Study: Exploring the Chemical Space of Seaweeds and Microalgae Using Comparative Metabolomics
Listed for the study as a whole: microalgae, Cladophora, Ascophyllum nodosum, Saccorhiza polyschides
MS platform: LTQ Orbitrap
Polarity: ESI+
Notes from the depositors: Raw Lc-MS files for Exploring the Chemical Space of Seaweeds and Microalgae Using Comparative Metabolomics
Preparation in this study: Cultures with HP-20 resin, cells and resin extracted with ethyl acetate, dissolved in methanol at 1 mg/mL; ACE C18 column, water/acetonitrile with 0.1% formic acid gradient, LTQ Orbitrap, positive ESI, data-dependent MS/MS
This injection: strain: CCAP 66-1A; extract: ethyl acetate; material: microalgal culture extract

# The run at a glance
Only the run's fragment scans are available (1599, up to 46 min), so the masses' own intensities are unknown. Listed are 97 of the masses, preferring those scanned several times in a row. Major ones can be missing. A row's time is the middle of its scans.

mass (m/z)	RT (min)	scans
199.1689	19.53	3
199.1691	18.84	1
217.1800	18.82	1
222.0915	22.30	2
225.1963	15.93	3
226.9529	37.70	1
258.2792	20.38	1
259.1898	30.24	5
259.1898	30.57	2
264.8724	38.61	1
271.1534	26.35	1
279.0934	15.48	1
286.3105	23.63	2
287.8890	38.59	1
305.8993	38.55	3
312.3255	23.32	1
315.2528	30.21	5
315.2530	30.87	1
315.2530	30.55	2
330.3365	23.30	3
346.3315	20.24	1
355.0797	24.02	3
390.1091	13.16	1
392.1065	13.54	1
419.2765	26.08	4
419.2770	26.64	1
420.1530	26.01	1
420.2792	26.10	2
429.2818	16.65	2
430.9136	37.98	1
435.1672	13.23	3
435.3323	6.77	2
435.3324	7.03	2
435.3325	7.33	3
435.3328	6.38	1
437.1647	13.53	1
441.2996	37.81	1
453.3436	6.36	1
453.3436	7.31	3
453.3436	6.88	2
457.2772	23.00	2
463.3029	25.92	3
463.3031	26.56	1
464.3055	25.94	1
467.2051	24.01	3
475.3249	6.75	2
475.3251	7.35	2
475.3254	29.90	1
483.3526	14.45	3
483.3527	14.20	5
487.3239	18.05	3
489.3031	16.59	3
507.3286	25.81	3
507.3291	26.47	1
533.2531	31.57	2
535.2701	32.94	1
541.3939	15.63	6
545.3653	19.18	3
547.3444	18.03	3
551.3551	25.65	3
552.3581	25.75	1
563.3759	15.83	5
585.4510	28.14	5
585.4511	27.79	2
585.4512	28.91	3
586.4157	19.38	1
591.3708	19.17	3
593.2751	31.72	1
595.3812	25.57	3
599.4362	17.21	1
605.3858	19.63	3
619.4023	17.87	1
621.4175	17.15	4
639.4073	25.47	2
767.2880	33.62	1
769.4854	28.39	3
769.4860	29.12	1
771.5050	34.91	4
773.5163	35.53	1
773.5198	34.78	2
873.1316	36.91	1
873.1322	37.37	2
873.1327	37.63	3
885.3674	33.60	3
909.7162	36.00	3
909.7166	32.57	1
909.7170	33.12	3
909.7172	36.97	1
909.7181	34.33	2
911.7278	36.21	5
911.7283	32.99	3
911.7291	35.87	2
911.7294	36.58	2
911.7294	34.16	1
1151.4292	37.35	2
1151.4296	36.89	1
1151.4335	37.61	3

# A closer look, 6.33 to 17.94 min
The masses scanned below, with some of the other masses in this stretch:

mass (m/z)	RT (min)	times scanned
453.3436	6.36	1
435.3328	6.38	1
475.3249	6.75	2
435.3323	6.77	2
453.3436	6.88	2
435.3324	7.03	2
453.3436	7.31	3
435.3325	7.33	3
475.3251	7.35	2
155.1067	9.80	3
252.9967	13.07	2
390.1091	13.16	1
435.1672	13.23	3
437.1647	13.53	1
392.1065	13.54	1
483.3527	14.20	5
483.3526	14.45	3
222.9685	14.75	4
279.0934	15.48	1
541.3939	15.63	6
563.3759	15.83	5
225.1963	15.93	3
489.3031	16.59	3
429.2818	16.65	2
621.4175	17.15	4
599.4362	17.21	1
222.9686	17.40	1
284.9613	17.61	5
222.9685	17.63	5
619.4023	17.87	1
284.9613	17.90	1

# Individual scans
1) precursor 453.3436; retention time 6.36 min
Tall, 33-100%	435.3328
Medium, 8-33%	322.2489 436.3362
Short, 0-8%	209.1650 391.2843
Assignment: Tentatively O=C1CCCCCNC(=O)CCCCCNC(=O)CCCCCNC(=O)CCCCCN1 (C24H44N4O4, [M+H]+). Class: Lactams.
Peaks:
  m/z 209.1650 C12H21N2O+
  m/z 322.2489 C18H32N3O2+ loss of C6H13NO2
  m/z 435.3328 C24H43N4O3+ loss of H2O
Candidates for C24H44N4O4 [M+H]+, with the chance of each:
  0.65 O=C1CCCCCNC(=O)CCCCCNC(=O)CCCCCNC(=O)CCCCCN1
  0.35 none of these

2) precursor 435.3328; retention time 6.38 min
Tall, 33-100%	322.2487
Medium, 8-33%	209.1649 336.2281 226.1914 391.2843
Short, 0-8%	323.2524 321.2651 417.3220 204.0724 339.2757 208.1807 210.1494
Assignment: Appears at about the same time as scan 1, and together they fit one molecule, C24H44N4O4, as [M+H]+ there and [M+H-H2O]+ here. That would make the ion C24H43N4O3+.
Peaks:
  m/z 209.1649 C12H21N2O+
  m/z 226.1914 C12H24N3O+
  m/z 321.2651 C18H33N4O+ loss of C6H10O2
  m/z 322.2487 C18H32N3O2+ loss of C6H11NO
  m/z 336.2281 C18H30N3O3+ loss of C6H13N
  m/z 339.2757 C18H35N4O2+ loss of C6H8O
  m/z 417.3220 C24H41N4O2+ loss of H2O

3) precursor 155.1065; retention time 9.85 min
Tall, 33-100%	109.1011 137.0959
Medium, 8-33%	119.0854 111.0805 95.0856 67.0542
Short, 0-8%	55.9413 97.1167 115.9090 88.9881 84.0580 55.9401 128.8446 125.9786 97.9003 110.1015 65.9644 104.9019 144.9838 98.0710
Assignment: Tentative composition C9H15O2+. Possibly formed in the source.
Peaks:
  m/z 67.0542 C5H7+ loss of C4H8O2
  m/z 95.0856 C7H11+ loss of C2H4O2
  m/z 109.1011 C8H13+ loss of CH2O2
  m/z 111.0805 C7H11O+ loss of C2H4O
  m/z 119.0854 C9H11+ loss of 2 H2O
  m/z 137.0959 C9H13O+ loss of H2O

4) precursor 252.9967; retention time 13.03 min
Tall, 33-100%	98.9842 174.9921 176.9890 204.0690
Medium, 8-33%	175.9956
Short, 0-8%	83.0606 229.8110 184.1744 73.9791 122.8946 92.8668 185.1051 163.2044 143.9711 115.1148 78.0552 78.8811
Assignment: Unassigned.

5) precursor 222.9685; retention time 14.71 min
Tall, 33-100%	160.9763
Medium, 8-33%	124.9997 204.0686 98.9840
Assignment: Tentative composition C4H10Cl2O4P+. Class: Organic phosphoric acids and derivatives. Possibly formed in the source.

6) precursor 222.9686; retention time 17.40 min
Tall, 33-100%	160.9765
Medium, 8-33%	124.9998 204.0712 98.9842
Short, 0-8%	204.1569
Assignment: The ion is C4H10Cl2O4P+. Possibly formed in the source.

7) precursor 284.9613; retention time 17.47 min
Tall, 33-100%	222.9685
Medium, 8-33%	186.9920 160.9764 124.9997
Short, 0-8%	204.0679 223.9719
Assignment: Tris(2-chloroethyl) phosphate, C6H12Cl3O4P, [M+H]+, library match (level 2). SMILES O=P(OCCCl)(OCCCl)OCCCl. Class: Organic phosphoric acids and derivatives.

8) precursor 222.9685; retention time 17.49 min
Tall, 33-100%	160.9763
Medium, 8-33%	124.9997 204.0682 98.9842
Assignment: The ion is C4H10Cl2O4P+. Possibly formed in the source.

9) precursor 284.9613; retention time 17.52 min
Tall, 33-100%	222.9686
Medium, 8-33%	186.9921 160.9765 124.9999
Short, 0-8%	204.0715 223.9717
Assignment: C6H12Cl3O4P, seen as [M+H]+. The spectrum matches Tris(2-chloroethyl) phosphate, O=P(OCCCl)(OCCCl)OCCCl (MSI level 2).

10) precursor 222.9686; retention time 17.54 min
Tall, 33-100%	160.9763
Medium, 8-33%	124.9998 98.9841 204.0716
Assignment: The ion is C4H10Cl2O4P+. Possibly formed in the source.

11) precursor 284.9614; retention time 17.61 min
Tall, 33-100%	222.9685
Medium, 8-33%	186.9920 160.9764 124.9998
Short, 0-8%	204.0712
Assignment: [M+H]+ of Tris(2-chloroethyl) phosphate (C6H12Cl3O4P); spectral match. O=P(OCCCl)(OCCCl)OCCCl Regioisomers cannot be ruled out by MS2.

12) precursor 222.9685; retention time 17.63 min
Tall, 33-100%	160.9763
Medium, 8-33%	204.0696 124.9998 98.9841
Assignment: The ion is C4H10Cl2O4P+. Possibly formed in the source.

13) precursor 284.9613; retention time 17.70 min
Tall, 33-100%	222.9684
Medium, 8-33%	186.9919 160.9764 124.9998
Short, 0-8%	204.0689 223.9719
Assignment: Tris(2-chloroethyl) phosphate, C6H12Cl3O4P, [M+H]+, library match (level 2). SMILES O=P(OCCCl)(OCCCl)OCCCl No standard was run, so an isomer is possible.

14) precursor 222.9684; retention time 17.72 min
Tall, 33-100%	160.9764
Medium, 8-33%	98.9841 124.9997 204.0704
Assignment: The ion is C4H10Cl2O4P+. Possibly formed in the source.

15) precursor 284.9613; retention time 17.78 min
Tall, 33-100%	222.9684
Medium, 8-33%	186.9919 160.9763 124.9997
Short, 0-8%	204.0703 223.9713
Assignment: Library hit: Tris(2-chloroethyl) phosphate; C6H12Cl3O4P; [M+H]+; O=P(OCCCl)(OCCCl)OCCCl. (Organic acids and derivatives / Organic phosphoric acids and derivatives)

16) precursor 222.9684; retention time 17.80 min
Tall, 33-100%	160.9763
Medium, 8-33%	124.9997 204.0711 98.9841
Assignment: The ion is C4H10Cl2O4P+. Possibly formed in the source.

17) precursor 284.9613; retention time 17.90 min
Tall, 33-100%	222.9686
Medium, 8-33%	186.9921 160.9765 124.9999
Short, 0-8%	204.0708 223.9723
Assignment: Putatively Tris(2-chloroethyl) phosphate (C6H12Cl3O4P, [M+H]+): O=P(OCCCl)(OCCCl)OCCCl. Compound class: Organic acids and derivatives / Organic phosphoric acids and derivatives.

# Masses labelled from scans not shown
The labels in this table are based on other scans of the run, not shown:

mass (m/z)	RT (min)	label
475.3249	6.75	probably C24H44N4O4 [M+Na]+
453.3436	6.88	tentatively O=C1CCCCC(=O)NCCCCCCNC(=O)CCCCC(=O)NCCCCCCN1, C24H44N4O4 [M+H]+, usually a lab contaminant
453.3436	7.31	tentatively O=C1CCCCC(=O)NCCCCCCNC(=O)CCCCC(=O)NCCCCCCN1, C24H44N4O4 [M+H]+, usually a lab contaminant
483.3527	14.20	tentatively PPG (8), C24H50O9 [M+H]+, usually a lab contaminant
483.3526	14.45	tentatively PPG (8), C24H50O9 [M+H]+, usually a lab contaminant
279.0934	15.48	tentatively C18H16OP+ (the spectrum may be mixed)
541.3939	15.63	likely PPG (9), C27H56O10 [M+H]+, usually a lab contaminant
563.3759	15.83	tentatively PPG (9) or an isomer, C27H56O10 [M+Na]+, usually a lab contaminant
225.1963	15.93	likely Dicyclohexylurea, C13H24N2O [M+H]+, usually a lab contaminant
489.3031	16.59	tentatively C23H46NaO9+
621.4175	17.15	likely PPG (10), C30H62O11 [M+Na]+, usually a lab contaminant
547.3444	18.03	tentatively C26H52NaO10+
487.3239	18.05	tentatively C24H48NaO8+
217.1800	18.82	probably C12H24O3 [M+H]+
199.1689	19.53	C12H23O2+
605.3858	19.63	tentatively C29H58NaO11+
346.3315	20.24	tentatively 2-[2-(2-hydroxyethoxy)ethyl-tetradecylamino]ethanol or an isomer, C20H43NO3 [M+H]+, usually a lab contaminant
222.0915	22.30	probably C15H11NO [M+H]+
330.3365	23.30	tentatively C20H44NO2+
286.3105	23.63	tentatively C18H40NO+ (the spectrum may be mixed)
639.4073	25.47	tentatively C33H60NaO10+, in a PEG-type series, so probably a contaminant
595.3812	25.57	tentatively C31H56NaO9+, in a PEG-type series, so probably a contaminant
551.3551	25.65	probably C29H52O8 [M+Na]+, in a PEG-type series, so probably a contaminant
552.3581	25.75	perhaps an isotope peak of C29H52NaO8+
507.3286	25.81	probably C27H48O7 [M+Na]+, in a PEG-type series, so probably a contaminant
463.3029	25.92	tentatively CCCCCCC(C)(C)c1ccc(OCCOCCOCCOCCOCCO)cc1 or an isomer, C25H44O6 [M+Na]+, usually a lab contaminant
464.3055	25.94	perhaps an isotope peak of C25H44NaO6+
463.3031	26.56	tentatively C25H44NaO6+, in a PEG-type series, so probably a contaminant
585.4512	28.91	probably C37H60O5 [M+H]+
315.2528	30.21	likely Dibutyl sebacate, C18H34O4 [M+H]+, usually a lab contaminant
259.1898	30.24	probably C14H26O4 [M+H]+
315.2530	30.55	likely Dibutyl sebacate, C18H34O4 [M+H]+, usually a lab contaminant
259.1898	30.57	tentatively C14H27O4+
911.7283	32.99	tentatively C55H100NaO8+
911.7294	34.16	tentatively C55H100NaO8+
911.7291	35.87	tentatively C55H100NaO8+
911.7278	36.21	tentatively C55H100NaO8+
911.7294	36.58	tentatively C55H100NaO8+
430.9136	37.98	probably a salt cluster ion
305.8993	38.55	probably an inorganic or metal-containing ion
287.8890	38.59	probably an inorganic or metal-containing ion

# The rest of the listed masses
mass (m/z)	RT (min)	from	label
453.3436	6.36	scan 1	tentatively O=C1CCCCCNC(=O)CCCCCNC(=O)CCCCCNC(=O)CCCCCN1, C24H44N4O4 [M+H]+, usually a lab contaminant
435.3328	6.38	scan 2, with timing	probably [M+H-H2O]+ of the molecule that gives 453.3436 (tentatively O=C1CCCCCNC(=O)CCCCCNC(=O)CCCCCNC(=O)CCCCCN1), usually a lab contaminant
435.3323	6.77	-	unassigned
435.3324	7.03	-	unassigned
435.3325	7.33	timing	probably [M+H-H2O]+ of the molecule that gives 453.3436 (tentatively O=C1CCCCC(=O)NCCCCCCNC(=O)CCCCC(=O)NCCCCCCN1), usually a lab contaminant
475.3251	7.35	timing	probably [M+Na]+ of the molecule that gives 453.3436 (tentatively O=C1CCCCC(=O)NCCCCCCNC(=O)CCCCC(=O)NCCCCCCN1), usually a lab contaminant
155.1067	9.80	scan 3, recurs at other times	tentatively C9H15O2+ (perhaps background, or a peak's tail)
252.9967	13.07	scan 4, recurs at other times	unassigned (perhaps background, or a peak's tail)
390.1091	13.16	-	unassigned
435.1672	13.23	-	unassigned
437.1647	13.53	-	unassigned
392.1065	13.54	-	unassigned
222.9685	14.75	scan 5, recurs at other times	tentatively C4H10Cl2O4P+ (perhaps background, or a peak's tail)
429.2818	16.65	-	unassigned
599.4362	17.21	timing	probably [M+H]+ of the molecule that gives 621.4175 (likely PPG (10)), usually a lab contaminant
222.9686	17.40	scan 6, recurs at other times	probably C4H10Cl2O4P+ (perhaps background, or a peak's tail)
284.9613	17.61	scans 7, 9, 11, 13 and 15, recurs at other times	putatively Tris(2-chloroethyl) phosphate, C6H12Cl3O4P [M+H]+, usually a lab contaminant (perhaps background, or a peak's tail)
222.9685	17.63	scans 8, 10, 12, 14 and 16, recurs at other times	probably C4H10Cl2O4P+ (perhaps background, or a peak's tail)
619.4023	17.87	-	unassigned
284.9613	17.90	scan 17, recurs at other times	putatively Tris(2-chloroethyl) phosphate, C6H12Cl3O4P [M+H]+, usually a lab contaminant (perhaps background, or a peak's tail)
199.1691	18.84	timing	probably [M+H-H2O]+ of the molecule that gives 217.1800 (C12H24O3)
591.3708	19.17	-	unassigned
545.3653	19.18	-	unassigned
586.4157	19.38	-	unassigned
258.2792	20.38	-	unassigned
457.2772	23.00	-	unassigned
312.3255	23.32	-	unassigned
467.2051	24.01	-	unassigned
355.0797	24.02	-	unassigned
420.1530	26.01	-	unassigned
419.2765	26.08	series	probably an ethoxylated polymer, one of a series 44.026 Da apart in neutral mass
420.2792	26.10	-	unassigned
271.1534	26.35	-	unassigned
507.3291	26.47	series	probably an ethoxylated polymer, one of a series 44.026 Da apart in neutral mass
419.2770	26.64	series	probably an ethoxylated polymer, one of a series 44.026 Da apart in neutral mass
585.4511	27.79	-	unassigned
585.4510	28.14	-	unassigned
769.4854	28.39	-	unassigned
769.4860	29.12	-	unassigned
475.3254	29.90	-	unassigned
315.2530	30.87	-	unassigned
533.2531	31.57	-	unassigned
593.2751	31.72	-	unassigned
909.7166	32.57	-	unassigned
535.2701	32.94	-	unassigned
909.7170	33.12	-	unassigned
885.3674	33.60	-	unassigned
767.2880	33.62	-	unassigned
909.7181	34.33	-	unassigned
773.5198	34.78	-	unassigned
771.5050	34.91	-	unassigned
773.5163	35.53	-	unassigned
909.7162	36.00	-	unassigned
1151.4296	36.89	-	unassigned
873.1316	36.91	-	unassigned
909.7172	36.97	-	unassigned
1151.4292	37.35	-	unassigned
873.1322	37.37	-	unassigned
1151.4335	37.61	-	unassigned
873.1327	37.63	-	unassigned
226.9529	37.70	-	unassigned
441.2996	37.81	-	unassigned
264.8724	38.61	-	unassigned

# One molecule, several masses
- At 6.36 min, 2 masses probably come from one molecule, tentatively O=C1CCCCCNC(=O)CCCCCNC(=O)CCCCCNC(=O)CCCCCN1 (C24H44N4O4), usually a lab contaminant: 453.3436 [M+H]+ and 435.3328 [M+H-H2O]+.
- At 7.31 min, 3 masses probably come from one molecule, tentatively O=C1CCCCC(=O)NCCCCCCNC(=O)CCCCC(=O)NCCCCCCN1 (C24H44N4O4), usually a lab contaminant: 453.3436 [M+H]+, 475.3251 [M+Na]+ and 435.3325 [M+H-H2O]+.
- At 17.15 min, 2 masses probably come from one molecule, likely PPG (10) (C30H62O11), usually a lab contaminant: 621.4175 [M+Na]+ and 599.4362 [M+H]+.
- At 18.82 min, 2 masses probably come from one molecule, C12H24O3: 217.1800 [M+H]+ and 199.1691 [M+H-H2O]+.